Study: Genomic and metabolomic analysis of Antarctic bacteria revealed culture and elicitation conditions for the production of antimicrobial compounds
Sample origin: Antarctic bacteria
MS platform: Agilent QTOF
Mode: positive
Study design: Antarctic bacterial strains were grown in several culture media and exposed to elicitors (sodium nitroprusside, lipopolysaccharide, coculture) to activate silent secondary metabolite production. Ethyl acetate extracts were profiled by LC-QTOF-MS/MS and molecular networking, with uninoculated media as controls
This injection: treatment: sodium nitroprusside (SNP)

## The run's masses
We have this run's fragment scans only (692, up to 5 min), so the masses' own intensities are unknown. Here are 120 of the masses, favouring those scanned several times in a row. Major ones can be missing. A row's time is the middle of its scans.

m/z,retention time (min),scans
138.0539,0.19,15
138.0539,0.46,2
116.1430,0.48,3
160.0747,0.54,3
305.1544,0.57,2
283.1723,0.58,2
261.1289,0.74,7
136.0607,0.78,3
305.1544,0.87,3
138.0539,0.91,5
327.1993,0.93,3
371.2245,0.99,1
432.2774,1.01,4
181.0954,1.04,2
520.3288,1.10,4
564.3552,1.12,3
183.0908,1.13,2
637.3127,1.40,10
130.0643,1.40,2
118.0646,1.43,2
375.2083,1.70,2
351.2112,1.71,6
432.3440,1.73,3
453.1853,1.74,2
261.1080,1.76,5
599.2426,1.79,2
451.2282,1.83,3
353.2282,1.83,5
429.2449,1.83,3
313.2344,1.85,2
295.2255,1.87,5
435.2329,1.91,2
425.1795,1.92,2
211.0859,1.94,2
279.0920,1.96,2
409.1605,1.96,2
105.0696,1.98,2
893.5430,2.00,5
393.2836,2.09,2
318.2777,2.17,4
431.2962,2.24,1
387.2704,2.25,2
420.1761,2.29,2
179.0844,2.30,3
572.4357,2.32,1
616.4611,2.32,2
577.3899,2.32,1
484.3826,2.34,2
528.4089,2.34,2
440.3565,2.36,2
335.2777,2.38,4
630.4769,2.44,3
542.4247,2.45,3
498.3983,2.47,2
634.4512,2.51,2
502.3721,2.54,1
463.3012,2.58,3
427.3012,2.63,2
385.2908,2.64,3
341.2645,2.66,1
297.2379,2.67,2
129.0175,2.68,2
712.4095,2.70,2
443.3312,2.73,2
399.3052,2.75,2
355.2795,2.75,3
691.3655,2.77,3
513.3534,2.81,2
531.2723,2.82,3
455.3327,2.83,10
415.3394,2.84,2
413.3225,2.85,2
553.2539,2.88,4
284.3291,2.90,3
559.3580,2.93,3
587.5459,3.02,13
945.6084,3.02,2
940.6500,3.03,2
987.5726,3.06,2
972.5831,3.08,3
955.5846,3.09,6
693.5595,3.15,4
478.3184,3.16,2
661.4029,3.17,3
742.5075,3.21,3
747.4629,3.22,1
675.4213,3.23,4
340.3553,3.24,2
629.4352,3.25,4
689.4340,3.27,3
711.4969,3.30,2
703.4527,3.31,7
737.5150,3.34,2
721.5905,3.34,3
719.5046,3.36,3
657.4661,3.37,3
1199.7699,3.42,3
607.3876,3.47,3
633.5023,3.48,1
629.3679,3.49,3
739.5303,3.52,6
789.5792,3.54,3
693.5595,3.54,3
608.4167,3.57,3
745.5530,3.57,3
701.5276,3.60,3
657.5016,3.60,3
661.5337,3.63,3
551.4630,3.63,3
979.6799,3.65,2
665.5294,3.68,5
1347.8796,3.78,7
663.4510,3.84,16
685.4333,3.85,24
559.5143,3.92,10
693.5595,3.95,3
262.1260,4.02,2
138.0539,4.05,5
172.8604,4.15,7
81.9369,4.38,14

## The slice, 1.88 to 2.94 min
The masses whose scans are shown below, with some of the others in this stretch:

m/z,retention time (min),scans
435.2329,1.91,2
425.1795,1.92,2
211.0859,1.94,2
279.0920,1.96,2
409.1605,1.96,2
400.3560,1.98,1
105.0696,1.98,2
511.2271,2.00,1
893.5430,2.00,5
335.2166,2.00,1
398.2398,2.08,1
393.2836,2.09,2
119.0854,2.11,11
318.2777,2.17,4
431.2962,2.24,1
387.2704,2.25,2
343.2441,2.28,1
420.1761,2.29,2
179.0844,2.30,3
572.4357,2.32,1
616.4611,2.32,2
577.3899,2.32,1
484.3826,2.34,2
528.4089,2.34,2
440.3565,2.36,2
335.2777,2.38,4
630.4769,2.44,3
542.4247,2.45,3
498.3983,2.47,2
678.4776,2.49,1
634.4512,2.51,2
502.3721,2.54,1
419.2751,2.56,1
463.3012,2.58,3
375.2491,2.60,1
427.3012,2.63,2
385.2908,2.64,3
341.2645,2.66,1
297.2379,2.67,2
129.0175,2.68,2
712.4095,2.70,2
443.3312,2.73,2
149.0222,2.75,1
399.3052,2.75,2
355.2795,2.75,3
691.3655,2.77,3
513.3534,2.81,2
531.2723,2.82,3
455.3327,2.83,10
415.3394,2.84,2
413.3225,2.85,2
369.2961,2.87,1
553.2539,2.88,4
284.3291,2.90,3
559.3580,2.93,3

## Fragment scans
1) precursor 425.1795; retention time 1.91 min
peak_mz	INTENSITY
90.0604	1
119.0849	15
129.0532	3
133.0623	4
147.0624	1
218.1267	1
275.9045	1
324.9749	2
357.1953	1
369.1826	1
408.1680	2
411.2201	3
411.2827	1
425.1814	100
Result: Formula candidates: C22H25N4O5+, score 0.09. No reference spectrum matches.

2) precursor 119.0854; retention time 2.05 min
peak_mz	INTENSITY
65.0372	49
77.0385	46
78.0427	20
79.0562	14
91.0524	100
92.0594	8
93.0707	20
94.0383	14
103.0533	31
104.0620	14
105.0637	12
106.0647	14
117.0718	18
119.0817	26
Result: Composition C9H11+; not identified further. Confidence 1.00.
Peak assignments:
  103.0533: C8H7+ (loss of CH4)
  93.0707: C7H9+ (loss of C2H2)
  91.0524: C7H7+ (loss of C2H4)
  77.0385: C6H5+ (loss of C3H6)
  65.0372: C5H5+ (loss of C4H6)

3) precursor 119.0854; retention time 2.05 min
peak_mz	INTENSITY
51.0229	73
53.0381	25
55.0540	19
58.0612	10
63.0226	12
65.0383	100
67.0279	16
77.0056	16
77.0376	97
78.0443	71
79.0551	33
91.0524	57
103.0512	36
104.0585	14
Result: Composition C9H11+; not identified further. Confidence 0.99.
Peak assignments:
  91.0524: C7H7+ (loss of C2H4)
  79.0551: C6H7+ (loss of C3H4)
  77.0376: C6H5+ (loss of C3H6)
  65.0383: C5H5+ (loss of C4H6)
  63.0226: C5H3+ (loss of C4H8)
  55.0540: C4H7+ (loss of C5H4)
  53.0381: C4H5+ (loss of C5H6)
  51.0229: C4H3+ (loss of C5H8)

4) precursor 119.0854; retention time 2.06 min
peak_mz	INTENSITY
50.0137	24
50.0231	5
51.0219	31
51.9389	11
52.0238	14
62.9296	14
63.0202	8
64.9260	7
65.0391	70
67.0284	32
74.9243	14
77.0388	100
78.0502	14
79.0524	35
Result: Composition C9H11+; not identified further. Confidence 0.99.
Peak assignments:
  79.0524: C6H7+ (loss of C3H4)
  77.0388: C6H5+ (loss of C3H6)
  65.0391: C5H5+ (loss of C4H6)
  51.0219: C4H3+ (loss of C5H8)

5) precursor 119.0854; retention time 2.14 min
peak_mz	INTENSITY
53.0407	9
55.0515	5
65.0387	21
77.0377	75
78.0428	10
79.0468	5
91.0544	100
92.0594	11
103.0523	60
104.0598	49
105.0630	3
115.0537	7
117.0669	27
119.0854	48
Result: Composition C9H11+; not identified further. Confidence 1.00. Likely class: Benzene and substituted derivatives.
Peak assignments:
  119.0854: C9H11+ (precursor)
  103.0523: C8H7+ (loss of CH4)
  91.0544: C7H7+ (loss of C2H4)
  77.0377: C6H5+ (loss of C3H6)
  65.0387: C5H5+ (loss of C4H6)

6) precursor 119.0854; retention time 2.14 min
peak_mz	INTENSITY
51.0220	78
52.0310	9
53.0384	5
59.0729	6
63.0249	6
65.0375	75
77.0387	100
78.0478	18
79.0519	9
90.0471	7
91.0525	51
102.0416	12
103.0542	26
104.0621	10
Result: Composition C9H11+; not identified further. Confidence 0.99.
Peak assignments:
  103.0542: C8H7+ (loss of CH4)
  91.0525: C7H7+ (loss of C2H4)
  77.0387: C6H5+ (loss of C3H6)
  65.0375: C5H5+ (loss of C4H6)
  53.0384: C4H5+ (loss of C5H6)
  51.0220: C4H3+ (loss of C5H8)

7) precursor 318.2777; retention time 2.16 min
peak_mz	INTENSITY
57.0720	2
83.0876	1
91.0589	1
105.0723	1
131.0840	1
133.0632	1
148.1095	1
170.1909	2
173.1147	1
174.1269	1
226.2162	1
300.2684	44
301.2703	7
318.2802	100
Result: Composition C21H36NO+; not identified further. Confidence 1.00. Likely class: Organonitrogen compounds.
Peak assignments:
  318.2802: C21H36NO+ (precursor)
  300.2684: C21H34N+ (loss of H2O)
  170.1909: C11H24N+

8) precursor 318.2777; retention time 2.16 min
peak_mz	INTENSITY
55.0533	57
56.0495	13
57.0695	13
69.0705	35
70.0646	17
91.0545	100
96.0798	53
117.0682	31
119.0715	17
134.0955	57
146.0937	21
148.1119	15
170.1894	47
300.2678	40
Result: Tentative: Preussin (C21H35NO, [M+H]+), CCCCCCCCCC1CC(O)C(Cc2ccccc2)N1C, or a close isomer.
Peak assignments:
  300.2678: C21H34N+ (loss of H2O)
  170.1894: C11H24N+
  148.1119: C10H14N+
  134.0955: C9H12N+
  117.0682: C9H9+
  96.0798: C6H10N+
  91.0545: C7H7+
  70.0646: C4H8N+

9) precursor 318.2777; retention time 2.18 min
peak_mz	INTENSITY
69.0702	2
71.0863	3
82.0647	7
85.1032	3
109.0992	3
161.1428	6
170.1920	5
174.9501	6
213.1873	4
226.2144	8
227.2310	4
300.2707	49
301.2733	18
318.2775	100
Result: Composition C21H36NO+; not identified further. Confidence 1.00.
Peak assignments:
  318.2775: C21H36NO+ (precursor)
  300.2707: C21H34N+ (loss of H2O)
  226.2144: C14H28NO+ (loss of C7H8)
  109.0992: C8H13+
  82.0647: C5H8N+
  71.0863: C5H11+
  69.0702: C5H9+

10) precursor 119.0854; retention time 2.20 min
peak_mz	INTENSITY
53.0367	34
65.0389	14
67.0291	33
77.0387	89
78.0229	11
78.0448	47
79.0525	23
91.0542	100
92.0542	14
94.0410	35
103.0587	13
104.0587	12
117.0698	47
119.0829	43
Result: Composition C9H11+; not identified further. Confidence 1.00.
Peak assignments:
  91.0542: C7H7+ (loss of C2H4)
  79.0525: C6H7+ (loss of C3H4)
  77.0387: C6H5+ (loss of C3H6)
  65.0389: C5H5+ (loss of C4H6)

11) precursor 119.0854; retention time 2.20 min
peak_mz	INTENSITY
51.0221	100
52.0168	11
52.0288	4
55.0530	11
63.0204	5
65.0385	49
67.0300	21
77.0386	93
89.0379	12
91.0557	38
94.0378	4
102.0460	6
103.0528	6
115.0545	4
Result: Composition C9H11+; not identified further. Confidence 0.99.
Peak assignments:
  103.0528: C8H7+ (loss of CH4)
  89.0379: C7H5+ (loss of C2H6)
  77.0386: C6H5+ (loss of C3H6)
  65.0385: C5H5+ (loss of C4H6)
  55.0530: C4H7+ (loss of C5H4)
  51.0221: C4H3+ (loss of C5H8)

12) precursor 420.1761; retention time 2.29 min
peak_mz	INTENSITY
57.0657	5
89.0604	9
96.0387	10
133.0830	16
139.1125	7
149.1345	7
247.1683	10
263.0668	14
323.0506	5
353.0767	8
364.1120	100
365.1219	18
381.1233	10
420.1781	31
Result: Level 4: C23H24F3NO3 | [M+H]+.
Peak assignments:
  420.1781: C23H25F3NO3+ (precursor)
  364.1120: C19H17F3NO3+ (loss of C4H8)
  263.0668: C15H10F3O+
  149.1345: C8H18FO+
  139.1125: C9H15O+

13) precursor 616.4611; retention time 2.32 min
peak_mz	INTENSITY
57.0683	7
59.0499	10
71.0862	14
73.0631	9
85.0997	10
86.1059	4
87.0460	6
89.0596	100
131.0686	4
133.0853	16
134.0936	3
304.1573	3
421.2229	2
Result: Likely formula C30H62O11 ([M+NH4]+, ion C30H66NO11+). Confidence 0.95.
Peak assignments:
  133.0853: C6H13O3+
  89.0596: C4H9O2+
  85.0997: C6H13+
  73.0631: C4H9O+
  71.0862: C5H11+
  59.0499: C3H7O+
  57.0683: C4H9+
Candidates for C30H62O11 [M+NH4]+, with the chance of each:
  CCCCCCCCCCOCCOCCOCCOCCOCCOCCOCCOCCOCCOCCO (0.46)
  none of these (0.54)

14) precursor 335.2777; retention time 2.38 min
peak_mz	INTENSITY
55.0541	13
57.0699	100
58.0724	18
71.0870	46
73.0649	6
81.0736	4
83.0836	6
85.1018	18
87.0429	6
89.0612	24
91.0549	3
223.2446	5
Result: Likely formula C18H38O5 ([M+H]+, ion C18H39O5+). Confidence 0.97. Likely class: Organooxygen compounds.
Peak assignments:
  87.0429: C4H7O2+
  85.1018: C6H13+
  83.0836: C6H11+
  73.0649: C4H9O+
  57.0699: C4H9+
  55.0541: C4H7+
Candidates for C18H38O5 [M+H]+, with the chance of each:
  2-[2-[2-(2-decoxyethoxy)ethoxy]ethoxy]ethanol, CCCCCCCCCCOCCOCCOCCOCCO (0.46)
  2-[2-[2-[2-(3-methylnonoxy)ethoxy]ethoxy]ethoxy]ethanol, CCCCCCC(C)CCOCCOCCOCCOCCO (0.06)
  none of these (0.48)

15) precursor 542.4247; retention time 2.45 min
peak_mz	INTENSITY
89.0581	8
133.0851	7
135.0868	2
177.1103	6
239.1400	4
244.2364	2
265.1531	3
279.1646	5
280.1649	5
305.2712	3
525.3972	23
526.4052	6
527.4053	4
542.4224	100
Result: Composition C27H60NO9+; not identified further. Confidence 0.96. Likely class: Organooxygen compounds.
Peak assignments:
  542.4224: C27H60NO9+ (precursor)
  525.3972: C27H57O9+ (loss of NH3)
  239.1400: C17H19O+
  177.1103: C8H17O4+
  133.0851: C6H13O3+
  89.0581: C4H9O2+

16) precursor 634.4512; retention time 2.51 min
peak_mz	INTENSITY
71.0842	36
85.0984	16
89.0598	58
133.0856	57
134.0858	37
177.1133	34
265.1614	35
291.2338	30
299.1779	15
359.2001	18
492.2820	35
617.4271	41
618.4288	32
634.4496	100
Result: Composition C33H64NO10+; not identified further. Confidence 1.00.
Peak assignments:
  634.4496: C33H64NO10+ (precursor)
  617.4271: C33H61O10+ (loss of NH3)
  492.2820: C23H42NO10+
  299.1779: C23H23+
  291.2338: C19H31O2+
  265.1614: C12H25O6+
  177.1133: C8H17O4+
  133.0856: C6H13O3+
  89.0598: C4H9O2+
  71.0842: C5H11+

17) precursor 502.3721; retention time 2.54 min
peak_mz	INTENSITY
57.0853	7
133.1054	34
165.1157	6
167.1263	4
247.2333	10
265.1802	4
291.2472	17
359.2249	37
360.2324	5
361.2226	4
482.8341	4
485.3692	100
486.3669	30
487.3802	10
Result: Best ion formula, uncertain: C27H52NO7+. A better scan would help confirm this.

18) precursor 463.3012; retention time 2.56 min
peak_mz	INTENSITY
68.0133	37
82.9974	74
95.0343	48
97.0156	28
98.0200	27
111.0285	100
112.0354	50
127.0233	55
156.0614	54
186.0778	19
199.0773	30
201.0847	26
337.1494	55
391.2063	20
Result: Best ion formula, uncertain: C25H44NaO6+. A better scan would help confirm this.

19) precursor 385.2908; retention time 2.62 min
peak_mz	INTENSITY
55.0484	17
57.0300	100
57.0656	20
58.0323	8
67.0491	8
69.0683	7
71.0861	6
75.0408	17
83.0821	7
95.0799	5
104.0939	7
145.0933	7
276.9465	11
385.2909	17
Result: Best ion formula, uncertain: C20H42NaO5+. This ion alone may not settle the call.

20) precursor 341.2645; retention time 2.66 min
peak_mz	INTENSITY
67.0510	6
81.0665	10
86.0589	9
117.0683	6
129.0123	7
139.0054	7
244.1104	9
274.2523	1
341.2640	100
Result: Composition C18H38NaO4+; not identified further. This ion alone may not settle the call.

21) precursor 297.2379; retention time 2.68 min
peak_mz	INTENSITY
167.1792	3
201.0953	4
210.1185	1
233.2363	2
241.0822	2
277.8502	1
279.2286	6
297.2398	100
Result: Losses from the precursor: H2O to 279.2286. Small ions: 167.1792 C12H23+. Formula: undetermined. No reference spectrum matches.

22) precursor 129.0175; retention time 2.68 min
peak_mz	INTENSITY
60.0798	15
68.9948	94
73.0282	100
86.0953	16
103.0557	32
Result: Small ions: 73.0282 C3H5O2+. Formula: undetermined. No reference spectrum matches.

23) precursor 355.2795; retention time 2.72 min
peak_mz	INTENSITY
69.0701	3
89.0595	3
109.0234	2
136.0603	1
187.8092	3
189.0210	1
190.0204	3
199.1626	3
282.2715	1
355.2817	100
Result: Likely siloxane background ion. A better scan would help confirm this. Confidence 0.92.

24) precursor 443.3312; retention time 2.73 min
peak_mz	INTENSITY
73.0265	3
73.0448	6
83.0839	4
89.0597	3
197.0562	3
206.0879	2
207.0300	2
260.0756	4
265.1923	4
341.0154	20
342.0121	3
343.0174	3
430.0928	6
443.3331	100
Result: Likely siloxane background ion. A better scan would help confirm this. Confidence 0.93.

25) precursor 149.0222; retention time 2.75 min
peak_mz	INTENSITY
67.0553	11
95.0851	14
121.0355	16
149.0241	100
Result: Best ion formula, uncertain: C8H5O3+. A better scan would help confirm this.

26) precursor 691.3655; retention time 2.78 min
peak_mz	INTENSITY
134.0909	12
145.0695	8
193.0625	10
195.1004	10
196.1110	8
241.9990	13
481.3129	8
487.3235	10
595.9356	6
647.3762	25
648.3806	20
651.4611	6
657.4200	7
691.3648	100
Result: Losses from the precursor: CO2 to 647.3762. Formula: undetermined. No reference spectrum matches.

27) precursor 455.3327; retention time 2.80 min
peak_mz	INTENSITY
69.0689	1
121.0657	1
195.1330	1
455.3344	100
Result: Best ion formula, uncertain: C24H48NaO6+. A better scan would help confirm this. Confidence 0.81.
Peak assignments:
  455.3344: C24H48NaO6+ (precursor)
  195.1330: C10H20NaO2+
  121.0657: C8H9O+
  69.0689: C5H9+

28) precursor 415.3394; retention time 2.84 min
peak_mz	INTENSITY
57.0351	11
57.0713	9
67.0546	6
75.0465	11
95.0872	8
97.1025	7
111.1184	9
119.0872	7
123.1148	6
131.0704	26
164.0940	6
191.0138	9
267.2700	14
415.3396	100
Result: Composition C24H47O5+; not identified further. A better scan would help confirm this.

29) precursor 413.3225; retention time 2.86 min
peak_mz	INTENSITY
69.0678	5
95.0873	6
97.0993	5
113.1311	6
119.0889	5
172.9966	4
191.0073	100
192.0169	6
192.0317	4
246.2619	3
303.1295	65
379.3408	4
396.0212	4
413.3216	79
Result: Composition C24H45O5+; not identified further. A better scan would help confirm this. Much of the strong signal is not assigned to this ion.

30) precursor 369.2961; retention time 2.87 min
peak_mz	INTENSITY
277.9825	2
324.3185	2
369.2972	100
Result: Likely siloxane background ion. A better scan would help confirm this. Confidence 0.91.

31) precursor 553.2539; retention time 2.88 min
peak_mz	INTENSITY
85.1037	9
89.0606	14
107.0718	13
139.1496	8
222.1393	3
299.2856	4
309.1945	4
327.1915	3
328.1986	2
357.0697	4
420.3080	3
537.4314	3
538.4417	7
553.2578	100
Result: Small ions: 89.0606 C4H9O2+. Formula: undetermined. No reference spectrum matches.

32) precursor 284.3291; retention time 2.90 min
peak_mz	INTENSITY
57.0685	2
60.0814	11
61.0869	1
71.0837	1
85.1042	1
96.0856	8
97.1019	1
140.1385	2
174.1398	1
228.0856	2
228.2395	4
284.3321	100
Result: Composition C19H42N+; not identified further.

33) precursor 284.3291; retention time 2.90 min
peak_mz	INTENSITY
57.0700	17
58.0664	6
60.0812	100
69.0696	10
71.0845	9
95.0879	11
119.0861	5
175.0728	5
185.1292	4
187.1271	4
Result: Likely formula C19H42N ([M]+, ion C19H42N+). Confidence 0.97.
Peak assignments:
  71.0845: C5H11+
  69.0696: C5H9+
  60.0812: C3H10N+
  58.0664: C3H8N+
  57.0700: C4H9+
Candidates for C19H42N [M]+, with the chance of each:
  cetrimonium, CCCCCCCCCCCCCCCC[N+](C)(C)C (0.17)
  none of these (0.83)

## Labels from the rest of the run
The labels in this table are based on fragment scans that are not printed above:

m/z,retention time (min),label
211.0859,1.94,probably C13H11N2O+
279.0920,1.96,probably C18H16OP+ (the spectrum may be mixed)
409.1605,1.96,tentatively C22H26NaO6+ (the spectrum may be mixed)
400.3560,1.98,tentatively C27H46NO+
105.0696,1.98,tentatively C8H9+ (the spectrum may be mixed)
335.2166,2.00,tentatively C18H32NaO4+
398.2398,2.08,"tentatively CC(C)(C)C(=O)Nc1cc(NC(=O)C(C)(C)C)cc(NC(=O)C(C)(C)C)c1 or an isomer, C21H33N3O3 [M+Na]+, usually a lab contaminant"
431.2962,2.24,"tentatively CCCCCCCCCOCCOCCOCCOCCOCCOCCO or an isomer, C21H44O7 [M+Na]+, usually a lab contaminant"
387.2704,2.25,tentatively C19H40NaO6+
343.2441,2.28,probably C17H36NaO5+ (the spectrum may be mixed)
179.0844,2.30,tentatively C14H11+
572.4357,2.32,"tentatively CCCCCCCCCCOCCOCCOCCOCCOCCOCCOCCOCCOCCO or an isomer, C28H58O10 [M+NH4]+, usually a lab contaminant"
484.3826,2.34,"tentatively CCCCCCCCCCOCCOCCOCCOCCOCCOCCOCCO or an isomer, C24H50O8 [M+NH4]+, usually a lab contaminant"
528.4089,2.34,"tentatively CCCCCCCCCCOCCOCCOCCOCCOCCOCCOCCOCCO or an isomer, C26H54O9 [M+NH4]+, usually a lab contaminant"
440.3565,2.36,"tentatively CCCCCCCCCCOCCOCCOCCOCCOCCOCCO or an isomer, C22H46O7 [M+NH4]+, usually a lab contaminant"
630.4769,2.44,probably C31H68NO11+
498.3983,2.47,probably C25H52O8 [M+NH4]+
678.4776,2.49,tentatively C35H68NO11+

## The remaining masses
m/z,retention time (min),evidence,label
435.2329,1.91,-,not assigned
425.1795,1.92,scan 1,not assigned
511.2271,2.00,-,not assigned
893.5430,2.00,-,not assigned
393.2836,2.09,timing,"probably [M+NH4]+ of the molecule that gives 398.2398 (C21H33N3O3), usually a lab contaminant"
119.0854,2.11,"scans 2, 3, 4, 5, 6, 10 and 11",C9H11+
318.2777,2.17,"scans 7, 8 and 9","tentatively Preussin or an isomer, C21H35NO [M+H]+"
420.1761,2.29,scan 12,probably C23H24F3NO3 [M+H]+
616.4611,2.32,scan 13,"probably C30H62O11 [M+NH4]+, in a PEG-type series, so probably a contaminant"
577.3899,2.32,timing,"probably [M+Na]+ of the molecule that gives 572.4357 (tentatively CCCCCCCCCCOCCOCCOCCOCCOCCOCCOCCOCCOCCO or an isomer), usually a lab contaminant"
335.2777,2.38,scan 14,probably C18H38O5 [M+H]+
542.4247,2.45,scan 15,C27H60NO9+
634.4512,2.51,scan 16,C33H64NO10+
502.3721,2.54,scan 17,tentatively C27H52NO7+
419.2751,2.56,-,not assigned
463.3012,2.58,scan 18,tentatively C25H44NaO6+
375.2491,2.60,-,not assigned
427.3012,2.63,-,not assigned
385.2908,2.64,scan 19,tentatively C20H42NaO5+
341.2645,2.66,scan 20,probably C18H38NaO4+
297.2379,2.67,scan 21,not assigned
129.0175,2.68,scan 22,not assigned
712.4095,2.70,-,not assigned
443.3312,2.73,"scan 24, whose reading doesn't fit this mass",not assigned
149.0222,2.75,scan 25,tentatively C8H5O3+
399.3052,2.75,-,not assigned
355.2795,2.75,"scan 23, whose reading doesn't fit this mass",not assigned
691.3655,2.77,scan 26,not assigned
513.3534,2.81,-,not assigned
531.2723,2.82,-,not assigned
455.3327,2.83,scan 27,tentatively C24H48NaO6+
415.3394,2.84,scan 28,probably C24H47O5+
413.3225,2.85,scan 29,probably C24H45O5+ (the spectrum may be mixed)
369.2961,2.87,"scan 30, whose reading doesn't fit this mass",not assigned
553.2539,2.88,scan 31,not assigned
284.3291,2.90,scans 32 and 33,probably C19H42N [M]+
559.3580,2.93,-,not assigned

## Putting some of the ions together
- At 2.08 min, 2 masses probably come from one molecule, tentatively CC(C)(C)C(=O)Nc1cc(NC(=O)C(C)(C)C)cc(NC(=O)C(C)(C)C)c1 or an isomer (C21H33N3O3), usually a lab contaminant: 398.2398 [M+Na]+ and 393.2836 [M+NH4]+.
- At 2.32 min, 2 masses probably come from one molecule, tentatively CCCCCCCCCCOCCOCCOCCOCCOCCOCCOCCOCCOCCO or an isomer (C28H58O10), usually a lab contaminant: 572.4357 [M+NH4]+ and 577.3899 [M+Na]+.